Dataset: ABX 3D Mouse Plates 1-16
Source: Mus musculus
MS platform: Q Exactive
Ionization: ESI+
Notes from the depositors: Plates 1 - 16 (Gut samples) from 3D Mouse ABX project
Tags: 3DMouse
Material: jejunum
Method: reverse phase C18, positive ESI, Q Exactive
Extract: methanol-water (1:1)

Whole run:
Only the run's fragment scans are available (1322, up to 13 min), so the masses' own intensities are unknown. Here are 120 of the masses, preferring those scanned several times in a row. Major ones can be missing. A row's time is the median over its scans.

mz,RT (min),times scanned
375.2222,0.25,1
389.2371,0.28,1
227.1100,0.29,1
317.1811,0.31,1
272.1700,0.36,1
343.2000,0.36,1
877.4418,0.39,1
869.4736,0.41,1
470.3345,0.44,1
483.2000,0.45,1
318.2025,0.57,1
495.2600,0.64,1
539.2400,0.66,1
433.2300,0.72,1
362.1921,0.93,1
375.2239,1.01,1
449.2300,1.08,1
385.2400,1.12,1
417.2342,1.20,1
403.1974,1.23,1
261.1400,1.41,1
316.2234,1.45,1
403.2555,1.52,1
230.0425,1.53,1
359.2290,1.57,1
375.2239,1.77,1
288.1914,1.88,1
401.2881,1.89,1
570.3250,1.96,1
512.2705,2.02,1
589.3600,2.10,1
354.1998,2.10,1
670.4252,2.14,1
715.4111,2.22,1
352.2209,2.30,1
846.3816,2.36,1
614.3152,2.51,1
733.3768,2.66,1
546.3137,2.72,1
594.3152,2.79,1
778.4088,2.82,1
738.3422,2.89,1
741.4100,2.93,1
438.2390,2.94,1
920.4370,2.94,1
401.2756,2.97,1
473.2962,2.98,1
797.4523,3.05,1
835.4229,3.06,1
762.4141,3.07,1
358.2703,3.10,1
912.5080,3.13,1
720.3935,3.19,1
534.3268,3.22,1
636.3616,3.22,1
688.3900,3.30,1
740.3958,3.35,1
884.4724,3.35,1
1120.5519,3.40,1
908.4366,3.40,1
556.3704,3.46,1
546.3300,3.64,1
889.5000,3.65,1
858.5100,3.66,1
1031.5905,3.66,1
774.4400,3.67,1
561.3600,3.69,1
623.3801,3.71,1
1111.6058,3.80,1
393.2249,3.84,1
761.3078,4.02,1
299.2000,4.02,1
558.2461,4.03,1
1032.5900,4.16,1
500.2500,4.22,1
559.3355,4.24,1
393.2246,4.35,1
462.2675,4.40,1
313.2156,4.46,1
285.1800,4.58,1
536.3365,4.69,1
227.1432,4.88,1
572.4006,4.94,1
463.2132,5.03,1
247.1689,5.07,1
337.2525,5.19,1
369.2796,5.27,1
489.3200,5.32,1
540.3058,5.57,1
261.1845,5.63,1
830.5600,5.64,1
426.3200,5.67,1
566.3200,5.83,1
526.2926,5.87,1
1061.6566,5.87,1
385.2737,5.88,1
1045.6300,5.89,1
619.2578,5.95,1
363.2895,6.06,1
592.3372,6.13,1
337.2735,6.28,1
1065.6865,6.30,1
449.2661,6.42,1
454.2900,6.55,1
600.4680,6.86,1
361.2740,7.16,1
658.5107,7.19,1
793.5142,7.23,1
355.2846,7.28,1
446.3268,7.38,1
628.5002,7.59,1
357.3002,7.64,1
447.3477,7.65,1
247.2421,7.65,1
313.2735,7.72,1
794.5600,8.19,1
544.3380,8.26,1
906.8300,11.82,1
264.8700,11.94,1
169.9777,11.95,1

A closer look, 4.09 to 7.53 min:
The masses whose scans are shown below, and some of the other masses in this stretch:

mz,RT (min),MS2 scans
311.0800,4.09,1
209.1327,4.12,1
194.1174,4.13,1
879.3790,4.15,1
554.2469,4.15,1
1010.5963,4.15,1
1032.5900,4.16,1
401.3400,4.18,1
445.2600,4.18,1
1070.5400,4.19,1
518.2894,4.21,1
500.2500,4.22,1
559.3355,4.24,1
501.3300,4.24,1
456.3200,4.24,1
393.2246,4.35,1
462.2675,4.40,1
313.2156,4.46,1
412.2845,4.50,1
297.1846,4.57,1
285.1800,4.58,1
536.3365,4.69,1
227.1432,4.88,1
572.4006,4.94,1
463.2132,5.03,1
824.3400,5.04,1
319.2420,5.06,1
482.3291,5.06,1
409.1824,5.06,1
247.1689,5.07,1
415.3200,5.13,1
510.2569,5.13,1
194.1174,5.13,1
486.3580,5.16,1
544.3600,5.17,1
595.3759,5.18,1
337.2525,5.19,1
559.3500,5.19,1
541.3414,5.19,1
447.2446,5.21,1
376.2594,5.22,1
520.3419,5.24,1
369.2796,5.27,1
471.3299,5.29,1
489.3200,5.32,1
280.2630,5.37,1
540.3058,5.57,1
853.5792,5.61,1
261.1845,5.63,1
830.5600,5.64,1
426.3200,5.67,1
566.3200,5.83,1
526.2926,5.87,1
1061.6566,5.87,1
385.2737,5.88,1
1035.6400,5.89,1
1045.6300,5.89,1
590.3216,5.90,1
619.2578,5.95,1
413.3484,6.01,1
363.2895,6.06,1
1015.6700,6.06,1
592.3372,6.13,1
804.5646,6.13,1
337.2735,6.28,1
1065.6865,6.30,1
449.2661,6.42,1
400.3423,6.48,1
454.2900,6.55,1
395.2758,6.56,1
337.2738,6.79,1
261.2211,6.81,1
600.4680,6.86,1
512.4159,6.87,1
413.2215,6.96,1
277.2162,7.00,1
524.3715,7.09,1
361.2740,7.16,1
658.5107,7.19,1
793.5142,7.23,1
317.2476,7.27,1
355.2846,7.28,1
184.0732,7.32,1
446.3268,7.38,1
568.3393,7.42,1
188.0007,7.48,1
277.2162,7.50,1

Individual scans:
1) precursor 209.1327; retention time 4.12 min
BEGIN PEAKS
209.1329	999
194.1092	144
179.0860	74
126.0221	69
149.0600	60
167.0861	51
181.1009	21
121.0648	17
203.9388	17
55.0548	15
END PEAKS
Tentative composition C16H17+. Estimated probability 0.77.
Peak formulas, by exact mass: m/z 55.0548 C4H7+; m/z 167.0861 C13H11+ (C3H6 lost); m/z 179.0860 C14H11+ (C2H6 lost); m/z 181.1009 C14H13+ (C2H4 lost); m/z 194.1092 C15H14+•; m/z 209.1329 C16H17+ precursor

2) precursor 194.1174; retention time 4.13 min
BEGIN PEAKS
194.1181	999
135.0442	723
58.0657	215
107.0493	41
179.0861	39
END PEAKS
Tentatively (4-carboxyphenyl)methyl-trimethylazanium, C[N+](C)(C)Cc1ccc(C(=O)O)cc1 (C11H16NO2, [M]+). Estimated probability 0.58.
Peak formulas, by exact mass: m/z 58.0657 C3H8N+; m/z 107.0493 C7H7O+ (C4H9NO lost); m/z 135.0442 C8H7O2+ (C3H9N lost); m/z 194.1181 C11H16NO2+ precursor
Structure candidates for C11H16NO2 [M]+, most likely first: (4-carboxyphenyl)methyl-trimethylazanium, C[N+](C)(C)Cc1ccc(C(=O)O)cc1 (0.58); (3-carboxyphenyl)methyl-trimethylazanium, C[N+](C)(C)Cc1cccc(C(=O)O)c1 (0.06); none of these (0.36)

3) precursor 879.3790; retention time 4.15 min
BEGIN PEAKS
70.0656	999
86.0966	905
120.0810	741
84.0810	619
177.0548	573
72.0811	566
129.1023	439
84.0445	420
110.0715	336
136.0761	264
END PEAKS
Tentative composition C48H55N4O12+. The call may need more than this one scan. Estimated probability 0.64.
Peak formulas, by exact mass: m/z 70.0656 C4H8N+; m/z 72.0811 C4H10N+; m/z 84.0445 C4H6NO+; m/z 84.0810 C5H10N+; m/z 86.0966 C5H12N+; m/z 110.0715 C5H8N3+; m/z 120.0810 C8H10N+; m/z 136.0761 C8H10NO+; m/z 177.0548 C10H9O3+

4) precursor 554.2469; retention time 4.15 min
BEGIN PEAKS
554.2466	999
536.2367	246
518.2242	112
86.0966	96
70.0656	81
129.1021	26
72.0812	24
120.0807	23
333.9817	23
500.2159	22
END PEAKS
Precursor loses H2O to 536.2367. Small ions: 120.0807 C8H10N+, 86.0966 C5H12N+, 72.0812 C4H10N+, 70.0656 C4H8N+. Possible markers: 86.0966 (leucine or isoleucine immonium), 70.0656 (proline immonium).

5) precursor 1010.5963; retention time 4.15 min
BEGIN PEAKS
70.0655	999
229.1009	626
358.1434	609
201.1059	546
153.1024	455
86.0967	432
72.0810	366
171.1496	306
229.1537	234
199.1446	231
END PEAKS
Small ions: 171.1496 C9H19N2O+, 153.1024 C8H13N2O+, 86.0967 C5H12N+, 72.0810 C4H10N+, 70.0655 C4H8N+. Possible markers: 86.0967 (leucine or isoleucine immonium), 70.0655 (proline immonium).

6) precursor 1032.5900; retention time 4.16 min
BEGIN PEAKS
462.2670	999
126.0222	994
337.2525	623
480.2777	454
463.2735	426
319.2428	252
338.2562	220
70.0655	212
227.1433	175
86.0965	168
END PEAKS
The ion is C52H91N2O14S2+. What was isolated is the M+1 isotope of that ion. Estimated probability 0.98.

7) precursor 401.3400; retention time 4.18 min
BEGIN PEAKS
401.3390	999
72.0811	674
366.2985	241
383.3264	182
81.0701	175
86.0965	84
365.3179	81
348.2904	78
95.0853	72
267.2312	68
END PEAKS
Small ions: 95.0853 C7H11+, 86.0965 C5H12N+, 81.0701 C6H9+, 72.0811 C4H10N+.

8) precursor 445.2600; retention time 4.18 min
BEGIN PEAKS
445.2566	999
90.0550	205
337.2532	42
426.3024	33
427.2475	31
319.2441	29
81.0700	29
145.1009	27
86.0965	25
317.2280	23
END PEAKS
Small ions: 145.1009 C11H13+, 90.0550 C3H8NO2+, 86.0965 C5H12N+, 81.0700 C6H9+.

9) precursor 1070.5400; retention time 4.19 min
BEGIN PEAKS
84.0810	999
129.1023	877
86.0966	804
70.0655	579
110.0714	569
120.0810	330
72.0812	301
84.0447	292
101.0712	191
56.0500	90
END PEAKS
Small ions: 120.0810 C8H10N+, 110.0714 C5H8N3+, 101.0712 C4H9N2O+, 86.0966 C5H12N+, 84.0810 C5H10N+, 84.0447 C4H6NO+, 72.0812 C4H10N+, 70.0655 C4H8N+, 56.0500 C3H6N+. Possible markers: 120.0810 (phenylalanine immonium), 110.0714 (histidine immonium), 86.0966 (leucine or isoleucine immonium).

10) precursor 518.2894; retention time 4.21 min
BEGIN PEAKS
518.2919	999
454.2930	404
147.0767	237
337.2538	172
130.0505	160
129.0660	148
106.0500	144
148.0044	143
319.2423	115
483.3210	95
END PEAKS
Small ions: 147.0767 C5H11N2O3+, 130.0505 C5H8NO3+, 129.0660 C5H9N2O2+, 106.0500 C3H8NO3+.

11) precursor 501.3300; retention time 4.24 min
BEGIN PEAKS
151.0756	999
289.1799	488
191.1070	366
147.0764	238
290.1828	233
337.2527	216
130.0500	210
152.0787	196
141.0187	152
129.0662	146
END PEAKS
Tentatively Gln-CA, CC(CCC(=O)NC(CCC(N)=O)C(=O)O)C1CCC2C3C(O)CC4CC(O)CCC4(C)C3CC(O)C12C or a related isomer (C29H48N2O7, [M+H-2H2O]+). A better scan would help confirm this. Estimated probability 0.64.
Peak formulas, by exact mass: m/z 129.0662 C5H9N2O2+; m/z 130.0500 C5H8NO3+; m/z 141.0187 C6H5O4+; m/z 147.0764 C5H11N2O3+; m/z 151.0756 C9H11O2+; m/z 191.1070 C12H15O2+; m/z 289.1799 C18H25O3+; m/z 337.2527 C24H33O+
Structure candidates for C29H48N2O7 [M+H-2H2O]+, most likely first: Gln-CA, CC(CCC(=O)NC(CCC(N)=O)C(=O)O)C1CCC2C3C(O)CC4CC(O)CCC4(C)C3CC(O)C12C (0.37); none of these (0.63)

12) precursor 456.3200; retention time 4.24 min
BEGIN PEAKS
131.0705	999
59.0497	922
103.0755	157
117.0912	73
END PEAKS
Small ions: 131.0705 C6H11O3+, 117.0912 C6H13O2+, 103.0755 C5H11O2+, 59.0497 C3H7O+.

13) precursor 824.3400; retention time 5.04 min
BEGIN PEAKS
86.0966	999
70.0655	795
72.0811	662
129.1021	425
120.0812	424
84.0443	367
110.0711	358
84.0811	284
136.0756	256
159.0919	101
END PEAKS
Small ions: 159.0919 C10H11N2+, 136.0756 C8H10NO+, 120.0812 C8H10N+, 110.0711 C5H8N3+, 86.0966 C5H12N+, 84.0811 C5H10N+, 84.0443 C4H6NO+, 72.0811 C4H10N+, 70.0655 C4H8N+. Possible markers: 136.0756 (tyrosine immonium), 120.0812 (phenylalanine immonium), 110.0711 (histidine immonium).

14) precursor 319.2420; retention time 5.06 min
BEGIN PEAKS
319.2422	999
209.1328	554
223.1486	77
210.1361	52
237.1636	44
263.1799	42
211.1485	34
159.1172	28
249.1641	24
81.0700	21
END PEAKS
Tentative composition C24H31+. Estimated probability 0.69.
Peak formulas, by exact mass: m/z 159.1172 C12H15+; m/z 209.1328 C16H17+; m/z 211.1485 C16H19+; m/z 223.1486 C17H19+ (C7H12 lost); m/z 237.1636 C18H21+ (C6H10 lost); m/z 249.1641 C19H21+ (C5H10 lost); m/z 263.1799 C20H23+ (C4H8 lost); m/z 319.2422 C24H31+ precursor

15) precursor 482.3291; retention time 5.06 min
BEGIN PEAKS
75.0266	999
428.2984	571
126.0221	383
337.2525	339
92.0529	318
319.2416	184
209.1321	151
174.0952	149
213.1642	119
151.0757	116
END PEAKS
Tentatively CSCCNC(=O)CCC(C)C1CCC2C3C(O)CC4CC(O)CCC4(C)C3CC(O)C12C or a related isomer (C27H47NO4S, [M+H]+). Estimated probability 0.52. Likely class: Steroids and steroid derivatives.
Peak formulas, by exact mass: m/z 75.0266 C3H7S+; m/z 92.0529 C3H10NS+; m/z 126.0221 C2H8NO3S+; m/z 151.0757 C9H11O2+; m/z 174.0952 C8H16NOS+; m/z 209.1321 C16H17+; m/z 213.1642 C16H21+; m/z 319.2416 C24H31+; m/z 337.2525 C24H33O+; m/z 428.2984 C27H42NOS+ (3 H2O lost)
Structure candidates for C27H47NO4S [M+H]+, most likely first: CSCCNC(=O)CCC(C)C1CCC2C3C(O)CC4CC(O)CCC4(C)C3CC(O)C12C (0.40); CSCCNC(=O)CCC(C)C1CCC2C3C(O)C(O)C4CC(O)CCC4(C)C3CCC12C (0.13); none of these (0.47)

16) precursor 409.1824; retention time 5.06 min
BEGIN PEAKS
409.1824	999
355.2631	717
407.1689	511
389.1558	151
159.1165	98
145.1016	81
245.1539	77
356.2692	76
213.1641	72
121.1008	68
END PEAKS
Small ions: 159.1165 C12H15+, 145.1016 C11H13+, 121.1008 C9H13+.

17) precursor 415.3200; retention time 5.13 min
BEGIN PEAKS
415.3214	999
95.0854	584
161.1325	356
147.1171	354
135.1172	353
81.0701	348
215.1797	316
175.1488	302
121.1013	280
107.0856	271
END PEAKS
The ion is C27H43O3+. A better scan would help confirm this. Estimated probability 0.94.
Peak formulas, by exact mass: m/z 81.0701 C6H9+; m/z 95.0854 C7H11+; m/z 107.0856 C8H11+; m/z 121.1013 C9H13+; m/z 135.1172 C10H15+; m/z 147.1171 C11H15+; m/z 161.1325 C12H17+; m/z 175.1488 C13H19+; m/z 215.1797 C16H23+; m/z 415.3214 C27H43O3+ precursor

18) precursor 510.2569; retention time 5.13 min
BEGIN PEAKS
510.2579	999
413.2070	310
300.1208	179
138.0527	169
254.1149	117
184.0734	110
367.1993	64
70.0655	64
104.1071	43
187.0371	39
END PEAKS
Small ions: 104.1071 C5H14NO+, 70.0655 C4H8N+. Possible markers: 70.0655 (proline immonium). Tentative formulas, best first: C21H41N3O9P+, score 0.23.

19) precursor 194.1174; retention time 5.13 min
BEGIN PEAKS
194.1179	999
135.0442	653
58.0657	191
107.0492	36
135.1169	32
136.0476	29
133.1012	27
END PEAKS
Tentatively (4-carboxyphenyl)methyl-trimethylazanium, C[N+](C)(C)Cc1ccc(C(=O)O)cc1 (C11H16NO2, [M]+). Estimated probability 0.57.
Peak formulas, by exact mass: m/z 58.0657 C3H8N+; m/z 107.0492 C7H7O+ (C4H9NO lost); m/z 133.1012 C10H13+ (CH3NO2 lost); m/z 135.0442 C8H7O2+ (C3H9N lost); m/z 135.1169 C10H15+ (CHNO2 lost); m/z 194.1179 C11H16NO2+ precursor
Structure candidates for C11H16NO2 [M]+, most likely first: (4-carboxyphenyl)methyl-trimethylazanium, C[N+](C)(C)Cc1ccc(C(=O)O)cc1 (0.57); (3-carboxyphenyl)methyl-trimethylazanium, C[N+](C)(C)Cc1cccc(C(=O)O)c1 (0.06); none of these (0.37)

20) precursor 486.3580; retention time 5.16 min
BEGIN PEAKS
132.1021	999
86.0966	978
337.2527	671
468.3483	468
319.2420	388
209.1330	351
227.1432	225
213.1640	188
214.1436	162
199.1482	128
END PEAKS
[M+H-2H2O]+ of C30H51NO6; probably Leucocholic acid, CC(C)CC(NC(=O)CCC(C)C1CCC2C3C(O)CC4CC(O)CCC4(C)C3CC(O)C12C)C(=O)O or a near isomer. Estimated probability 0.86. Likely class: Steroids and steroid derivatives.
Peak formulas, by exact mass: m/z 86.0966 C5H12N+; m/z 132.1021 C6H14NO2+; m/z 199.1482 C15H19+; m/z 209.1330 C16H17+; m/z 213.1640 C16H21+; m/z 214.1436 C11H20NO3+; m/z 227.1432 C16H19O+; m/z 337.2527 C24H33O+; m/z 468.3483 C30H46NO3+ (H2O lost)
Structure candidates for C30H51NO6 [M+H-2H2O]+, most likely first: Leucocholic acid, CC(C)CC(NC(=O)CCC(C)C1CCC2C3C(O)CC4CC(O)CCC4(C)C3CC(O)C12C)C(=O)O (0.47); Ile-CA, CCC(C)C(NC(=O)CCC(C)C1CCC2C3C(O)CC4CC(O)CCC4(C)C3CC(O)C12C)C(=O)O (0.21); none of these (0.32)

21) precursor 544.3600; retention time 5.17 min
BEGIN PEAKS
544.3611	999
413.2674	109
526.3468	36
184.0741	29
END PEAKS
C30H51NNaO6+; most likely C30H51NO6 as [M+Na]+. No structure assigned. Estimated probability 0.97. Likely class: Steroids and steroid derivatives.
Peak formulas, by exact mass: m/z 413.2674 C24H38NaO4+; m/z 544.3611 C30H51NNaO6+ precursor
Structure candidates for C30H51NO6 [M+Na]+, most likely first: Leucocholic acid, CC(C)CC(NC(=O)CCC(C)C1CCC2C3C(O)CC4CC(O)CCC4(C)C3CC(O)C12C)C(=O)O (0.11); CC(CCC(=O)NCCCCCC(=O)O)C1CCC2C3C(O)CC4CC(O)CCC4(C)C3CC(O)C12C (0.08); CCC(C)C(NC(=O)CCC(C)C1CCC2C3CC(O)C4CC(O)CCC4(C)C3CC(O)C12C)C(=O)O (0.03); Ile-CA, CCC(C)C(NC(=O)CCC(C)C1CCC2C3C(O)CC4CC(O)CCC4(C)C3CC(O)C12C)C(=O)O (0.03); none of these (0.75)

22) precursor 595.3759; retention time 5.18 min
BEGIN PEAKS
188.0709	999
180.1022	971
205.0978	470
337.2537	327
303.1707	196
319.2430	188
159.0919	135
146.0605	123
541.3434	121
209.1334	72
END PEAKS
[M+H]+ of C35H50N2O6; probably Trp-CA, CC(CCC(=O)NC(Cc1c[nH]c2ccccc12)C(=O)O)C1CCC2C3C(O)CC4CC(O)CCC4(C)C3CC(O)C12C or a near isomer. Estimated probability 0.74. Likely class: Steroids and steroid derivatives.
Peak formulas, by exact mass: m/z 146.0605 C9H8NO+; m/z 159.0919 C10H11N2+; m/z 180.1022 C10H14NO2+; m/z 188.0709 C11H10NO2+; m/z 205.0978 C11H13N2O2+; m/z 209.1334 C16H17+; m/z 303.1707 C17H23N2O3+; m/z 319.2430 C24H31+; m/z 337.2537 C24H33O+; m/z 541.3434 C35H45N2O3+ (3 H2O lost)
Structure candidates for C35H50N2O6 [M+H]+, most likely first: Trp-CA, CC(CCC(=O)NC(Cc1c[nH]c2ccccc12)C(=O)O)C1CCC2C3C(O)CC4CC(O)CCC4(C)C3CC(O)C12C (0.21); none of these (0.79)

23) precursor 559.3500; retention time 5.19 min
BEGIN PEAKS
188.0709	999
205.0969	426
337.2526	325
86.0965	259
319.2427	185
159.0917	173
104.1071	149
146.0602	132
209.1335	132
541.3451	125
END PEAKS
Small ions: 159.0917 C10H11N2+, 104.1071 C5H14NO+, 86.0965 C5H12N+. Possible markers: 159.0917 (tryptophan immonium).

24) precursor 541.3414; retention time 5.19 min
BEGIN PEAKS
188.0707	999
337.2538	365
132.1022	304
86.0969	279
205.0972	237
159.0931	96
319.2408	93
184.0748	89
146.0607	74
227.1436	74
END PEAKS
Small ions: 132.1022 C6H14NO2+, 86.0969 C5H12N+.

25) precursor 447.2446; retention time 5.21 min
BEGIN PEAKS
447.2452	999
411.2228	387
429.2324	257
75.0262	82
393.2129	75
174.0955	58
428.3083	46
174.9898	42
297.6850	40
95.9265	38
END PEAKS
Precursor loses 2 H2O to 411.2228, 3 H2O to 393.2129. Tentative formulas, best first: C18H39O12+, score 0.58. Top candidate: [M+H]+ of C18H38O12. If C18H39O12+: assigned product ions: 429.2324 C18H37O11+, 411.2228 C18H35O10+, 393.2129 C18H33O9+.

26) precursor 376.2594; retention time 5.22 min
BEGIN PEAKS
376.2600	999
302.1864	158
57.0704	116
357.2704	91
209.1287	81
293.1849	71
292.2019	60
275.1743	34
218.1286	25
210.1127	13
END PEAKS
Likely CC(C)(C)C(=O)Nc1cc(NC(=O)C(C)(C)C)cc(NC(=O)C(C)(C)C)c1 (C21H33N3O3, [M+H]+). Estimated probability 0.73. Likely class: Benzene and substituted derivatives.
Peak formulas, by exact mass: m/z 57.0704 C4H9+ (*C(C)(C)C); m/z 209.1287 C11H17N2O2+; m/z 210.1127 C11H16NO3+; m/z 218.1286 C12H16N3O+; m/z 292.2019 C16H26N3O2+ (*Nc1cc(NC(=O)C(C)(C)C)cc(NC(=O)C(C)(C)C)c1); m/z 302.1864 C17H24N3O2+ (C4H10O lost); m/z 376.2600 C21H34N3O3+ precursor
Structure candidates for C21H33N3O3 [M+H]+, most likely first: CC(C)(C)C(=O)Nc1cc(NC(=O)C(C)(C)C)cc(NC(=O)C(C)(C)C)c1 (0.73); none of these (0.27)

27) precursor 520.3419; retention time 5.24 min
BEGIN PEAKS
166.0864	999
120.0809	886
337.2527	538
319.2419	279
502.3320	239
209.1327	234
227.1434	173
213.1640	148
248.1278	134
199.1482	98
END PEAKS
Likely Phe-CA, CC(CCC(=O)NC(Cc1ccccc1)C(=O)O)C1CCC2C3C(O)CC4CC(O)CCC4(C)C3CC(O)C12C (C33H49NO6, [M+H-2H2O]+). Estimated probability 0.86.
Peak formulas, by exact mass: m/z 120.0809 C8H10N+ phenylalanine immonium; m/z 166.0864 C9H12NO2+ (*NC(Cc1ccccc1)C(=O)O); m/z 199.1482 C15H19+; m/z 209.1327 C16H17+; m/z 213.1640 C16H21+; m/z 227.1434 C16H19O+; m/z 248.1278 C14H18NO3+ (*C(C)CCC(=O)NC(Cc1ccccc1)C(=O)O); m/z 319.2419 C24H31+; m/z 337.2527 C24H33O+; m/z 502.3320 C33H44NO3+ (H2O lost)
Structure candidates for C33H49NO6 [M+H-2H2O]+, most likely first: Phe-CA, CC(CCC(=O)NC(Cc1ccccc1)C(=O)O)C1CCC2C3C(O)CC4CC(O)CCC4(C)C3CC(O)C12C (0.86); none of these (0.14)

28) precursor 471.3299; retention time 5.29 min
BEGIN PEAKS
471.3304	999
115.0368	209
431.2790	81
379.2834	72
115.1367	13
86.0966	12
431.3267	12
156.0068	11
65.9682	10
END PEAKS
C24H48NaO7+; most likely C24H48O7 as [M+Na]+. No structure assigned. A better scan would help confirm this. Estimated probability 0.87.
Peak formulas, by exact mass: m/z 115.0368 C3H8NaO3+; m/z 471.3304 C24H48NaO7+ precursor

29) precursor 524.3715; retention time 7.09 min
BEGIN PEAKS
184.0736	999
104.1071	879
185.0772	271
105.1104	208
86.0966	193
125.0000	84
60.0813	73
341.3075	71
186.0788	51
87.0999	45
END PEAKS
[M+H]+ of LPC 18:0, C26H54NO7P (rule-based lipid annotation).
Peak formulas, by exact mass: m/z 60.0813 C3H10N+; m/z 86.0966 C5H12N+; m/z 104.1071 C5H14NO+; m/z 125.0000 C2H6O4P+; m/z 184.0736 C5H15NO4P+

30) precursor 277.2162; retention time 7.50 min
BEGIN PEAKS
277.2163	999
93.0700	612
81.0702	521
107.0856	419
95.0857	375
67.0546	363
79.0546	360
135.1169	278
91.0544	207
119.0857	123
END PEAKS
Tentatively the lipid FA 18:3;O (C18H30O3, [M+H-H2O]+). Estimated probability 0.70.
Peak formulas, by exact mass: m/z 67.0546 C5H7+; m/z 79.0546 C6H7+; m/z 81.0702 C6H9+; m/z 91.0544 C7H7+; m/z 93.0700 C7H9+; m/z 95.0857 C7H11+; m/z 107.0856 C8H11+; m/z 119.0857 C9H11+; m/z 135.1169 C10H15+; m/z 277.2163 C18H29O2+ precursor

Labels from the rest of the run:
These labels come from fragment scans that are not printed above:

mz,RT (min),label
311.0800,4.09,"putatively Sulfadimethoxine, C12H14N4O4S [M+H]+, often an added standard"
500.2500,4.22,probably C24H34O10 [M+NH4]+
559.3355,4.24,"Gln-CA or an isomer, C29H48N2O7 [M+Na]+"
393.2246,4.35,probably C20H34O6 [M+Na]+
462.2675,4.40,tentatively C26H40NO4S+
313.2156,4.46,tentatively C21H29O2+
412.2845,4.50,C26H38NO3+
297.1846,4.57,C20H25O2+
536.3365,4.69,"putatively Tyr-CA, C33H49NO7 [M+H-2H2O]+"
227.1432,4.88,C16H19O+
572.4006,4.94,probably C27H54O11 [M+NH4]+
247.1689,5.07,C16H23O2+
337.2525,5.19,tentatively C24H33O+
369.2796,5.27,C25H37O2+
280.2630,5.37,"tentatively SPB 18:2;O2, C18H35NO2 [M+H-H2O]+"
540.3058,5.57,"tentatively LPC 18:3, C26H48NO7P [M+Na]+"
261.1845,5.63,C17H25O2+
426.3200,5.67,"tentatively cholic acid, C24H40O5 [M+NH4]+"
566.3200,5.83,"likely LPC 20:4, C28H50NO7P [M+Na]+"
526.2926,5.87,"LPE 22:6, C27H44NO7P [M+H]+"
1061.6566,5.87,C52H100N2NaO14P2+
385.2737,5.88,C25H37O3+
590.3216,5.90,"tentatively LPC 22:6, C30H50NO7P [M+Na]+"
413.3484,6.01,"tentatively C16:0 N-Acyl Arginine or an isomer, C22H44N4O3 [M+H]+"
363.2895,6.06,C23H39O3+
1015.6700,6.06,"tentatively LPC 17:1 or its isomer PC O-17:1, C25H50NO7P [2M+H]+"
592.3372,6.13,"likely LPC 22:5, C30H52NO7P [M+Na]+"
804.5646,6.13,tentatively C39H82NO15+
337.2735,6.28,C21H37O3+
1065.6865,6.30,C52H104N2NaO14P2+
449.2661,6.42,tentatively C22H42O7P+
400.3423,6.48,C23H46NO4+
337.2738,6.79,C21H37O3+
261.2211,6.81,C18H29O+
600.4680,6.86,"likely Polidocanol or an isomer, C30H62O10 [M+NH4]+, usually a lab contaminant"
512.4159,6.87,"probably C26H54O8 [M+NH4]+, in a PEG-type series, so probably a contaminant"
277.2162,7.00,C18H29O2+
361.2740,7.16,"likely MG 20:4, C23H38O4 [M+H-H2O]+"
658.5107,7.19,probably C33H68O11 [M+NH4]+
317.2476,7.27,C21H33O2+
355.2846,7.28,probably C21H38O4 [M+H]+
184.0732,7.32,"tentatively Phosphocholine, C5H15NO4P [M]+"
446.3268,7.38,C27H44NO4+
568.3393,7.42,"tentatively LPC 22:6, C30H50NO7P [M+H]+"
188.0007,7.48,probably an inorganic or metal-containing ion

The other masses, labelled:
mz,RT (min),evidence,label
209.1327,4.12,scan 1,tentatively C16H17+
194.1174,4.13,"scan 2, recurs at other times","tentatively (4-carboxyphenyl)methyl-trimethylazanium, C11H16NO2 [M]+, usually a lab contaminant (perhaps background, or a peak's tail)"
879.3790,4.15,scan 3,tentatively C48H55N4O12+
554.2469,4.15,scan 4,unknown
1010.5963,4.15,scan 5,unknown
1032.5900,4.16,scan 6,perhaps an isotope peak of C52H91N2O14S2+
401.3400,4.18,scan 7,unknown
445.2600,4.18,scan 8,unknown
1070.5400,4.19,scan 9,unknown
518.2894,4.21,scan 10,unknown
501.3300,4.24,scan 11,"tentatively Gln-CA or an isomer, C29H48N2O7 [M+H-2H2O]+"
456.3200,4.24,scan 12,unknown
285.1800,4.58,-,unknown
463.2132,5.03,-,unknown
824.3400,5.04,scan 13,unknown
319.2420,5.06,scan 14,tentatively C24H31+
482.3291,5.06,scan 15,"tentatively CSCCNC(=O)CCC(C)C1CCC2C3C(O)CC4CC(O)CCC4(C)C3CC(O)C12C or an isomer, C27H47NO4S [M+H]+"
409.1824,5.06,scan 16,unknown
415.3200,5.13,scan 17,probably C27H43O3+
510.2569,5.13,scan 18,unknown
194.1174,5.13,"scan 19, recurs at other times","tentatively (4-carboxyphenyl)methyl-trimethylazanium, C11H16NO2 [M]+, usually a lab contaminant (perhaps background, or a peak's tail)"
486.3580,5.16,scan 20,"likely Leucocholic acid or an isomer, C30H51NO6 [M+H-2H2O]+"
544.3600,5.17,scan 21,probably C30H51NO6 [M+Na]+
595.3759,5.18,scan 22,"likely Trp-CA or an isomer, C35H50N2O6 [M+H]+"
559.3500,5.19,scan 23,unknown
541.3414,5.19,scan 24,unknown
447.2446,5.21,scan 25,unknown
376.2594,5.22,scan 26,"likely CC(C)(C)C(=O)Nc1cc(NC(=O)C(C)(C)C)cc(NC(=O)C(C)(C)C)c1, C21H33N3O3 [M+H]+, usually a lab contaminant"
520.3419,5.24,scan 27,"likely Phe-CA, C33H49NO6 [M+H-2H2O]+"
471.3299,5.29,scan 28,probably C24H48O7 [M+Na]+
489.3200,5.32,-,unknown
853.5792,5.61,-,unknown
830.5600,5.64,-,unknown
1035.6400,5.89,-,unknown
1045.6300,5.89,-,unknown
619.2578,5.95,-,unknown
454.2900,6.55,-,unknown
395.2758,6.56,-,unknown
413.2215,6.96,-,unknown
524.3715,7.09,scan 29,"LPC 18:0, C26H54NO7P [M+H]+"
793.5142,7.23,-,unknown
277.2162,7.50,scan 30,"tentatively FA 18:3;O, C18H30O3 [M+H-H2O]+"